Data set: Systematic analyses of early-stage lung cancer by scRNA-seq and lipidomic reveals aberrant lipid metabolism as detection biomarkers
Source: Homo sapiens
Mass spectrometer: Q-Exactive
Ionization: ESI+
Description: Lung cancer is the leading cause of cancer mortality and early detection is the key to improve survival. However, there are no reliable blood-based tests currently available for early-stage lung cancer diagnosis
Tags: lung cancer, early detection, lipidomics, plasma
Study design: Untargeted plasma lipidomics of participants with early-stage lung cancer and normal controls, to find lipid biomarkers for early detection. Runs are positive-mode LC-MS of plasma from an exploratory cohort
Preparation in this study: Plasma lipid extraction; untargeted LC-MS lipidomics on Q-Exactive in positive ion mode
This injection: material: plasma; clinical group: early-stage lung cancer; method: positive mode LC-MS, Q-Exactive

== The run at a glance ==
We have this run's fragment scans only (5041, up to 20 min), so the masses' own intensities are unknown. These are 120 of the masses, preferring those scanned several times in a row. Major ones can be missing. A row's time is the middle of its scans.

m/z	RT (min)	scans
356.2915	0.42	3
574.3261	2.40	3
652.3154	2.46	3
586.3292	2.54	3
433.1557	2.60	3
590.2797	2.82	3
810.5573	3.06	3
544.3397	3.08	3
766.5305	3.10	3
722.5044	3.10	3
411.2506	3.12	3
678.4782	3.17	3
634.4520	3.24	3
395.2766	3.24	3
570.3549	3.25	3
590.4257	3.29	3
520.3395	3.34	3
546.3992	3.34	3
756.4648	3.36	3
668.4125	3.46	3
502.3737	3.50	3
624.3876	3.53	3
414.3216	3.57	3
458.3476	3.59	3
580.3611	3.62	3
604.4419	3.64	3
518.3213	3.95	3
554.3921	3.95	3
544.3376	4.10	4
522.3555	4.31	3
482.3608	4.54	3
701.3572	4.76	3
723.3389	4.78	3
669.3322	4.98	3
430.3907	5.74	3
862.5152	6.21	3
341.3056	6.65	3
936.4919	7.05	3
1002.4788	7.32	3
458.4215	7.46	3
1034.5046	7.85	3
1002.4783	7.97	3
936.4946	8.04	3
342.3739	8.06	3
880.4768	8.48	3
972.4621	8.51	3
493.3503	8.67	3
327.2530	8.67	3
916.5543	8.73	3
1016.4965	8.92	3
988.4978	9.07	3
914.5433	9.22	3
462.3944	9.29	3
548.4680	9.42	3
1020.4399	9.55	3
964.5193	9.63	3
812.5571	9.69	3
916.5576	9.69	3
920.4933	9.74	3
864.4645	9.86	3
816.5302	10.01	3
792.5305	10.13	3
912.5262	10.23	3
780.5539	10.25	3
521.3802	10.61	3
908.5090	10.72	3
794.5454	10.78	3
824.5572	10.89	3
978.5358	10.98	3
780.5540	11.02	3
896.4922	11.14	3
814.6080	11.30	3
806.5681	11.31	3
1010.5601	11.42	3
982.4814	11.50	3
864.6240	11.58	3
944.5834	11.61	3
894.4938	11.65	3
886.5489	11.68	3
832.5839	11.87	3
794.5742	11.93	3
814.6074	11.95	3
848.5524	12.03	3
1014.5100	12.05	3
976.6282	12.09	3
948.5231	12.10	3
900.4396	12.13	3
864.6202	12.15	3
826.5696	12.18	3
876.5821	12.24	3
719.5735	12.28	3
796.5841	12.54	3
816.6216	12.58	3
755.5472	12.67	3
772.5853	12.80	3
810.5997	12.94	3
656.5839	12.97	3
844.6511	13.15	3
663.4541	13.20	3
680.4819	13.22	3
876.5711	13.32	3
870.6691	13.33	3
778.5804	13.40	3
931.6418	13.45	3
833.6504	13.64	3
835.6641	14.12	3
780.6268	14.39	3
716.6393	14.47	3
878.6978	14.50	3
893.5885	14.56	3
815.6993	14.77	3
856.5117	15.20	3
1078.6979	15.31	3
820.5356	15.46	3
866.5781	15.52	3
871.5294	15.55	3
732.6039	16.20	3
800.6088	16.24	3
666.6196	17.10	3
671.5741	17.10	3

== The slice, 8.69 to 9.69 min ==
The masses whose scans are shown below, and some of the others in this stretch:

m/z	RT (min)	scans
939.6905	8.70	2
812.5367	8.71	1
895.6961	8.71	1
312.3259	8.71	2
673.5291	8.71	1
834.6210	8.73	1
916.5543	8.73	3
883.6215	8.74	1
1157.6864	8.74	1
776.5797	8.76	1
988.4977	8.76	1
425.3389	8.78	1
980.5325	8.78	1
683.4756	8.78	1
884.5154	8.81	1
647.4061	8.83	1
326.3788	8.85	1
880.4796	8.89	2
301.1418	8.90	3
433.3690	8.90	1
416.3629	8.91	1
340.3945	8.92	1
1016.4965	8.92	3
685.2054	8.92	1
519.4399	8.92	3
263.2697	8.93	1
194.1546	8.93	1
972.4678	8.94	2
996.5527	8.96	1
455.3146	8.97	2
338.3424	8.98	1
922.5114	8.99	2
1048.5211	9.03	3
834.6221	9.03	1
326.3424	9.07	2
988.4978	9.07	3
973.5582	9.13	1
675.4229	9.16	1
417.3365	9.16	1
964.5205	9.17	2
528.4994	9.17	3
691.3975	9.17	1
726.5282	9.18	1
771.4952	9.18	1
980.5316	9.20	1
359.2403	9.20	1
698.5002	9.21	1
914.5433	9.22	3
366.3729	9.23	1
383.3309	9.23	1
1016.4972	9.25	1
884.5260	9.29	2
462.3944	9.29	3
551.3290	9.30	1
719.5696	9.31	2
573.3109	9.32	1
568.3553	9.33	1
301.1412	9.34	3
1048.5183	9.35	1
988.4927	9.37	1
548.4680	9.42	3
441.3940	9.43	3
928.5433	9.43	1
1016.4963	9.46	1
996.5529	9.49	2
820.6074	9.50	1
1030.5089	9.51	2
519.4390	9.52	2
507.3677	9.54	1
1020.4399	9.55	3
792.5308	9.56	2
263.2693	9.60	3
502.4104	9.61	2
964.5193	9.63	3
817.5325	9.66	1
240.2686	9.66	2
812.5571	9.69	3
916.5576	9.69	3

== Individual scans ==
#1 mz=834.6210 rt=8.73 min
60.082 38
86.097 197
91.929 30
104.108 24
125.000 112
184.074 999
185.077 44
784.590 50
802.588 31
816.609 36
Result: C45H89NO10P+; most likely C45H88NO10P as [M+H]+. No structure assigned. This scan alone may not settle the call. Confidence 0.72.
Peak formulas, by exact mass: 784.590 C44H83NO8P+ | 125.000 C2H6O4P+ | 86.097 C5H12N+

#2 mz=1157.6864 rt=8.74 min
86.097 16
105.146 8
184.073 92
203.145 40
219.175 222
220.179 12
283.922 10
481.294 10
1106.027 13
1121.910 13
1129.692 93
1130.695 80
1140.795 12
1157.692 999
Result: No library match. Formula: undetermined. Mass differences fit CO to 1129.692. By mass alone: 86.097 C5H12N+.

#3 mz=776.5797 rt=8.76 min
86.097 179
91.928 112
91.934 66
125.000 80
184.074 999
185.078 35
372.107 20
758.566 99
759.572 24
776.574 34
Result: C42H83NO9P+; most likely C42H82NO9P as [M+H]+. No structure assigned. Confidence 0.83. Class: Glycerophospholipids.
Peak formulas, by exact mass: 125.000 C2H6O4P+ | 86.097 C5H12N+

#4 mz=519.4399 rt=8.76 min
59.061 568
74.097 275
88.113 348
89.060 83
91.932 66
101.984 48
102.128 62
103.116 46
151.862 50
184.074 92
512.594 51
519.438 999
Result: Tentative composition C31H60NaO4+. This ion alone may not settle the call. Some main peaks are unassigned, so the spectrum may be mixed.

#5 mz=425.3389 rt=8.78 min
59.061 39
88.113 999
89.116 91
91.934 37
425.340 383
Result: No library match. Ranked ion formulas (unconfirmed): C24H45N2O4+, score 0.34. By mass alone: 88.113 C5H14N+.

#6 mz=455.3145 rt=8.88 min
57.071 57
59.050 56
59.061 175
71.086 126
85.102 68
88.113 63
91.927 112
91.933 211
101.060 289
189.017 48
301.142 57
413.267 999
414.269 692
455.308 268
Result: Tentative composition C27H44NaO4+. Confidence 0.58.
Peak formulas, by exact mass: 413.267 C24H38NaO4+ loss of C3H6 | 301.142 C16H22NaO4+ | 189.017 C8H6NaO4+ | 101.060 C5H9O2+ | 85.102 C6H13+ | 71.086 C5H11+ | 59.050 C3H7O+ | 57.071 C4H9+
Chance of each structure for C27H44O4 [M+Na]+: 1-O-hexadecyl 2-O-propan-2-yl benzene-1,2-dicarboxylate, CCCCCCCCCCCCCCCCOC(=O)c1ccccc1C(=O)OC(C)C (29%) | something else (71%)

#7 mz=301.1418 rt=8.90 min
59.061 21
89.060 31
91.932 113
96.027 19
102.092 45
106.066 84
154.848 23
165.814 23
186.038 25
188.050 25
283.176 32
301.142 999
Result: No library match. Formula: undetermined. By mass alone: 106.066 C7H8N+, 89.060 C4H9O2+, 59.061 C2H7N2+. Possible markers: 89.060 (polyethylene glycol unit).

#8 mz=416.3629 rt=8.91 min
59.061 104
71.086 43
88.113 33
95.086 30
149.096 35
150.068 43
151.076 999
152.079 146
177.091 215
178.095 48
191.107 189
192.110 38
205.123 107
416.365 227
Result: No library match. Ranked ion formulas (unconfirmed): C26H46N3O+, score 0.17. By mass alone: 59.061 C2H7N2+.

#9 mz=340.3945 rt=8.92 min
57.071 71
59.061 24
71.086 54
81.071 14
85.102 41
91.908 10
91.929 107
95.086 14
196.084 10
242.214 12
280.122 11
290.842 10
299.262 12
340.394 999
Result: Tentative composition C23H50N+. This scan alone may not settle the call.

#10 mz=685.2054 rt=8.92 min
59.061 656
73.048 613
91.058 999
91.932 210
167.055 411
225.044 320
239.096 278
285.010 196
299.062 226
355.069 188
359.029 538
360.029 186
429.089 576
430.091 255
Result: Reads as siloxane background ion. Confidence 0.95.

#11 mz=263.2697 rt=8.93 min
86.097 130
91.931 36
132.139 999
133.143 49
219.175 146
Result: Tentative composition C14H35N2O2+. Confidence 0.78.
Peak formulas, by exact mass: 132.139 C7H18NO+ | 86.097 C5H12N+

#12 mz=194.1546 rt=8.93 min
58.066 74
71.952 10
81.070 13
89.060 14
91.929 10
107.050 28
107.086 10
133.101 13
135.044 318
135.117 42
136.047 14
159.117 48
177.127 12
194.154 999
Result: C12H20NO+; most likely C12H19NO as [M+H]+. No structure assigned.

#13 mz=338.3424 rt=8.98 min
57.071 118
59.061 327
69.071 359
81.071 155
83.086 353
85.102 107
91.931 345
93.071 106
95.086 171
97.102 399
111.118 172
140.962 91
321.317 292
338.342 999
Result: C22H44NO+; most likely C22H43NO as [M+H]+. No structure assigned. Confidence 0.78.
Peak formulas, by exact mass: 338.342 precursor | 321.317 C22H41O+ loss of NH3 | 111.118 C8H15+ | 97.102 C7H13+ | 95.086 C7H11+ | 93.071 C7H9+ | 85.102 C6H13+ | 83.086 C6H11+ | 81.071 C6H9+ | 69.071 C5H9+ | 57.071 C4H9+

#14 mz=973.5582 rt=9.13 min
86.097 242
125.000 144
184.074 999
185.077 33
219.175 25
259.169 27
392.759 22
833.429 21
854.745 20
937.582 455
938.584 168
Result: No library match. Formula: undetermined. Mass differences fit HCl to 937.582. By mass alone: 86.097 C5H12N+.

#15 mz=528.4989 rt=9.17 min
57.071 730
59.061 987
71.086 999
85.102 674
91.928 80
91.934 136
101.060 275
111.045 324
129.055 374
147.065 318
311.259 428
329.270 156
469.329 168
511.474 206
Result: C32H66NO4+; most likely C32H62O4 as [M+NH4]+. No structure assigned. Confidence 0.90. Class: Fatty Acyls.
Peak formulas, by exact mass: 511.474 C32H63O4+ loss of NH3 | 329.270 C19H37O4+ | 147.065 C6H11O4+ | 129.055 C6H9O3+ | 111.045 C6H7O2+ | 101.060 C5H9O2+ | 85.102 C6H13+ | 71.086 C5H11+ | 57.071 C4H9+
Chance of each structure for C32H62O4 [M+NH4]+: bis(11-methyldodecyl) hexanedioate, CC(C)CCCCCCCCCCOC(=O)CCCCC(=O)OCCCCCCCCCCC(C)C (16%) | ditridecyl hexanedioate, CCCCCCCCCCCCCOC(=O)CCCCC(=O)OCCCCCCCCCCCCC (12%) | something else (72%)

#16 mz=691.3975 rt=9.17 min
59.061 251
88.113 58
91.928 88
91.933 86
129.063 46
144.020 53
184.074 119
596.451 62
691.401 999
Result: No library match. Formula: undetermined. By mass alone: 88.113 C5H14N+, 59.061 C2H7N2+.

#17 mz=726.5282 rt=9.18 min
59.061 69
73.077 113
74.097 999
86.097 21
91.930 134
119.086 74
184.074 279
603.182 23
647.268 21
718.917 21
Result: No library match. Formula: undetermined. By mass alone: 119.086 C9H11+, 74.097 C4H12N+, 73.077 C3H9N2+, 59.061 C2H7N2+.

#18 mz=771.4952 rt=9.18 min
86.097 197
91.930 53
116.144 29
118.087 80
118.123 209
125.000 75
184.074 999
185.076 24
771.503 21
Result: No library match. Formula: undetermined. By mass alone: 118.123 C6H16NO+, 118.087 C5H12NO2+, 86.097 C5H12N+.

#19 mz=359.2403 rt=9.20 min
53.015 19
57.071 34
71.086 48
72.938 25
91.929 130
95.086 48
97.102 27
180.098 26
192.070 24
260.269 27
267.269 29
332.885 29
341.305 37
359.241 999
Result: Composition C17H36NaO6+; not identified further. This ion alone may not settle the call.

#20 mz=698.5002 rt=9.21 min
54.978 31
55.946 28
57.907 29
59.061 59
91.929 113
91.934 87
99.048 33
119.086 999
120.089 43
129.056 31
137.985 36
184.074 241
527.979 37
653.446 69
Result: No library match. Formula: undetermined. By mass alone: 119.086 C9H11+, 59.061 C2H7N2+.

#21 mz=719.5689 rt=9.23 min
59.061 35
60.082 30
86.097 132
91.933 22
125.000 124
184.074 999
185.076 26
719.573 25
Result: C39H80N2O7P+; most likely C39H79N2O7P as [M+H]+. No structure assigned. Confidence 0.85.
Peak formulas, by exact mass: 719.573 precursor | 125.000 C2H6O4P+ | 86.097 C5H12N+

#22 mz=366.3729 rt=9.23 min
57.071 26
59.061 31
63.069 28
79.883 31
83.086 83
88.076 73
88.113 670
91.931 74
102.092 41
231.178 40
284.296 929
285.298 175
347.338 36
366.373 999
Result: C24H48NO+; most likely C24H47NO as [M+H]+. No structure assigned. Confidence 0.75.
Peak formulas, by exact mass: 366.373 precursor | 284.296 C18H38NO+ loss of C6H10 | 102.092 C5H12NO+ | 88.113 C5H14N+ | 88.076 C4H10NO+ | 83.086 C6H11+

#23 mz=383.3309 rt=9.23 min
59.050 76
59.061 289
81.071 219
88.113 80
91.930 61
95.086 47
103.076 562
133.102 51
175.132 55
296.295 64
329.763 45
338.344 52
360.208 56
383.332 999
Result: Composition C27H43O+; not identified further. This scan alone may not settle the call.

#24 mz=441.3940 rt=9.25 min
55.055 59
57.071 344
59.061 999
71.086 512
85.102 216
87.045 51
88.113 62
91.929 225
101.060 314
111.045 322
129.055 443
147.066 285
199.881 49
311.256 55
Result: C27H53O4+; most likely C27H52O4 as [M+H]+. No structure assigned. Confidence 0.90.
Peak formulas, by exact mass: 147.066 C6H11O4+ | 129.055 C6H9O3+ | 111.045 C6H7O2+ | 101.060 C5H9O2+ | 87.045 C4H7O2+ | 85.102 C6H13+ | 71.086 C5H11+ | 57.071 C4H9+ | 55.055 C4H7+
Chance of each structure for C27H52O4 [M+H]+: CCCCCCCCCCCCCOC(=O)CCCCC(=O)OCCCCCCCC (in silico) (14%) | something else (86%)

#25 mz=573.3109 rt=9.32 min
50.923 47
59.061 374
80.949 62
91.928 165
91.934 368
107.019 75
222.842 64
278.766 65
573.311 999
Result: Tentative composition C34H47NaO4P+. This ion alone may not settle the call.

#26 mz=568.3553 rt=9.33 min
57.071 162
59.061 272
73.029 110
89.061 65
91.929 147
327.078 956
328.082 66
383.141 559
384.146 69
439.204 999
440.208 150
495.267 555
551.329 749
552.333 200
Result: C34H51NO4P+; most likely C34H47O4P as [M+NH4]+. No structure assigned. Confidence 0.89. Class: Organic phosphoric acids and derivatives.
Peak formulas, by exact mass: 551.329 C34H48O4P+ loss of NH3 | 495.267 C30H40O4P+ loss of C4H11N | 439.204 C26H32O4P+ | 383.141 C22H24O4P+ | 327.078 C18H16O4P+ | 57.071 C4H9+
Chance of each structure for C34H47O4P [M+NH4]+: bis(2,4-ditert-butylphenyl) phenyl phosphate, CC(C)(C)c1ccc(OP(=O)(Oc2ccccc2)Oc2ccc(C(C)(C)C)cc2C(C)(C)C)c(C(C)(C)C)c1 (44%) | CC(C)(C)c1ccc(OP(=O)(Oc2ccc(C(C)(C)C)cc2)Oc2ccc(C(C)(C)C)cc2C(C)(C)C)cc1 (in silico) (4%) | something else (52%)

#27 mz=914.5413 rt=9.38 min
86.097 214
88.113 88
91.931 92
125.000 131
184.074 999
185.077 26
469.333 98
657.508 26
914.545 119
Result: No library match. Formula: undetermined. By mass alone: 88.113 C5H14N+, 86.097 C5H12N+.

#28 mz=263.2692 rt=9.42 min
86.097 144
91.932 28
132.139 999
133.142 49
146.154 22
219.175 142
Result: Tentative composition C14H35N2O2+. Confidence 0.78.
Peak formulas, by exact mass: 132.139 C7H18NO+ | 86.097 C5H12N+

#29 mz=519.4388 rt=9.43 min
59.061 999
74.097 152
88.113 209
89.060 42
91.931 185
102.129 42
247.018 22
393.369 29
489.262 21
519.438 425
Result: Composition C31H60NaO4+; not identified further. This ion alone may not settle the call. Some main peaks are unassigned, so the spectrum may be mixed.

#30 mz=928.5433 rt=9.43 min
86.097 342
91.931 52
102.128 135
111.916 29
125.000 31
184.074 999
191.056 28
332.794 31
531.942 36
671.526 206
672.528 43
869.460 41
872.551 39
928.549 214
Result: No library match. Formula: undetermined. By mass alone: 102.128 C6H16N+, 86.097 C5H12N+.

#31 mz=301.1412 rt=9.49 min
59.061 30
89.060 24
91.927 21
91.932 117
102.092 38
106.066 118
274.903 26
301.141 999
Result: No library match. Formula: undetermined. By mass alone: 106.066 C7H8N+, 89.060 C4H9O2+, 59.061 C2H7N2+. Possible markers: 89.060 (polyethylene glycol unit).

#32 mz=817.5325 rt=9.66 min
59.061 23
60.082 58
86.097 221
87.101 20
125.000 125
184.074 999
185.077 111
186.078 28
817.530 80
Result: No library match. Formula: undetermined. By mass alone: 86.097 C5H12N+, 60.082 C3H10N+.

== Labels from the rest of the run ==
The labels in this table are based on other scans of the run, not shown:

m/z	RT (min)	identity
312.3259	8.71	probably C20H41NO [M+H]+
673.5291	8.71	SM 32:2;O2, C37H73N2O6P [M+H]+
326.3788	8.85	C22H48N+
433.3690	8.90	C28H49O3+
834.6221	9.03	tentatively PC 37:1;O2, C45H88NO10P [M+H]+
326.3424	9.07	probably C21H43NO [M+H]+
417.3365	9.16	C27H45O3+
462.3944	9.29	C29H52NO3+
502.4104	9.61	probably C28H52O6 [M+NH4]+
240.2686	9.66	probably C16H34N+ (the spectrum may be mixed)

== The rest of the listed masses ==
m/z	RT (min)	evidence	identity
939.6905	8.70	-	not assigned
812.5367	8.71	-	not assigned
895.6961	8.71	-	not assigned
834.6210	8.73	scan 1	probably C45H88NO10P [M+H]+
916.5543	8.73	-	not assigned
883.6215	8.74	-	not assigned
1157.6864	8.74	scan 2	not assigned
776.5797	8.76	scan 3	probably C42H82NO9P [M+H]+
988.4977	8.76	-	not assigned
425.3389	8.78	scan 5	not assigned
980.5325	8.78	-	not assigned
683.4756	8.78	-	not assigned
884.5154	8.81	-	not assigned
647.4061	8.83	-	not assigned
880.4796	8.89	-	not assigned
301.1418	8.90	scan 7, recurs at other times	not assigned (perhaps background, or a peak's tail)
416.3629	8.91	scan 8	not assigned
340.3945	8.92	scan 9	tentatively C23H50N+
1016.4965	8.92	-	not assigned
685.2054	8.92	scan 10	probably a siloxane background ion
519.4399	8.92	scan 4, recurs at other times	tentatively C31H60NaO4+ (the spectrum may be mixed) (perhaps background, or a peak's tail)
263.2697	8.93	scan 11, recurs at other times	tentatively C14H35N2O2+ (perhaps background, or a peak's tail)
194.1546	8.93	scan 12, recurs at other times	probably C12H19NO [M+H]+ (perhaps background, or a peak's tail)
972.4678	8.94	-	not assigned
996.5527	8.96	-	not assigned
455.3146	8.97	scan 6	tentatively C27H44NaO4+
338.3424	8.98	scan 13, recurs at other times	probably C22H43NO [M+H]+ (perhaps background, or a peak's tail)
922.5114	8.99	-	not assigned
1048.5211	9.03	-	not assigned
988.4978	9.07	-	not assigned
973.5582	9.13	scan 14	not assigned
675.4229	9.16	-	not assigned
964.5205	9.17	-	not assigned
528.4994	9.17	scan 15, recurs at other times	probably C32H62O4 [M+NH4]+ (perhaps background, or a peak's tail)
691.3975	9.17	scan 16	not assigned
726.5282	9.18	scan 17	not assigned
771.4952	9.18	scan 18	not assigned
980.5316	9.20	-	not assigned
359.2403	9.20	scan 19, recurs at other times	probably C17H36NaO6+ (perhaps background, or a peak's tail)
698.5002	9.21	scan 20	not assigned
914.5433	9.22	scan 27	not assigned
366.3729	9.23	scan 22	probably C24H47NO [M+H]+
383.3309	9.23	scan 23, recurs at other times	probably C27H43O+ (perhaps background, or a peak's tail)
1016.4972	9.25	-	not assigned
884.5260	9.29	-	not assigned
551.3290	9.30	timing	probably [M+H]+ of the molecule that gives 568.3553 (C34H47O4P)
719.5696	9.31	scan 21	probably C39H79N2O7P [M+H]+
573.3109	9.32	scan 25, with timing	probably [M+Na]+ of the molecule that gives 568.3553 (C34H47O4P)
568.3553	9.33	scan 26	probably C34H47O4P [M+NH4]+
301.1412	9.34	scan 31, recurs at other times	not assigned (perhaps background, or a peak's tail)
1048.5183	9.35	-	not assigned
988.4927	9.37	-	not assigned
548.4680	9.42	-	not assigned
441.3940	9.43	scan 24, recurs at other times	probably C27H52O4 [M+H]+ (perhaps background, or a peak's tail)
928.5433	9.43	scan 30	not assigned
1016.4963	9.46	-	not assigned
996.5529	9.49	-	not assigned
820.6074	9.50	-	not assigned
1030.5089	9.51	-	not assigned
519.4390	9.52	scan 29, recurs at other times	probably C31H60NaO4+ (the spectrum may be mixed) (perhaps background, or a peak's tail)
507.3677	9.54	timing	probably [M+Na]+ of the molecule that gives 502.4104 (C28H52O6)
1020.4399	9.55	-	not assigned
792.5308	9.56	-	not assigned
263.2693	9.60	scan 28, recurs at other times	tentatively C14H35N2O2+ (perhaps background, or a peak's tail)
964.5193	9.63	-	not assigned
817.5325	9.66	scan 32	not assigned
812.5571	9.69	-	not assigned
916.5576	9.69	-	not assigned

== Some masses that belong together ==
- At 9.33 min, 3 masses probably come from one molecule, C34H47O4P: 568.3553 [M+NH4]+, 551.3290 [M+H]+ and 573.3109 [M+Na]+.
- At 9.61 min, 2 masses probably come from one molecule, C28H52O6: 502.4104 [M+NH4]+ and 507.3677 [M+Na]+.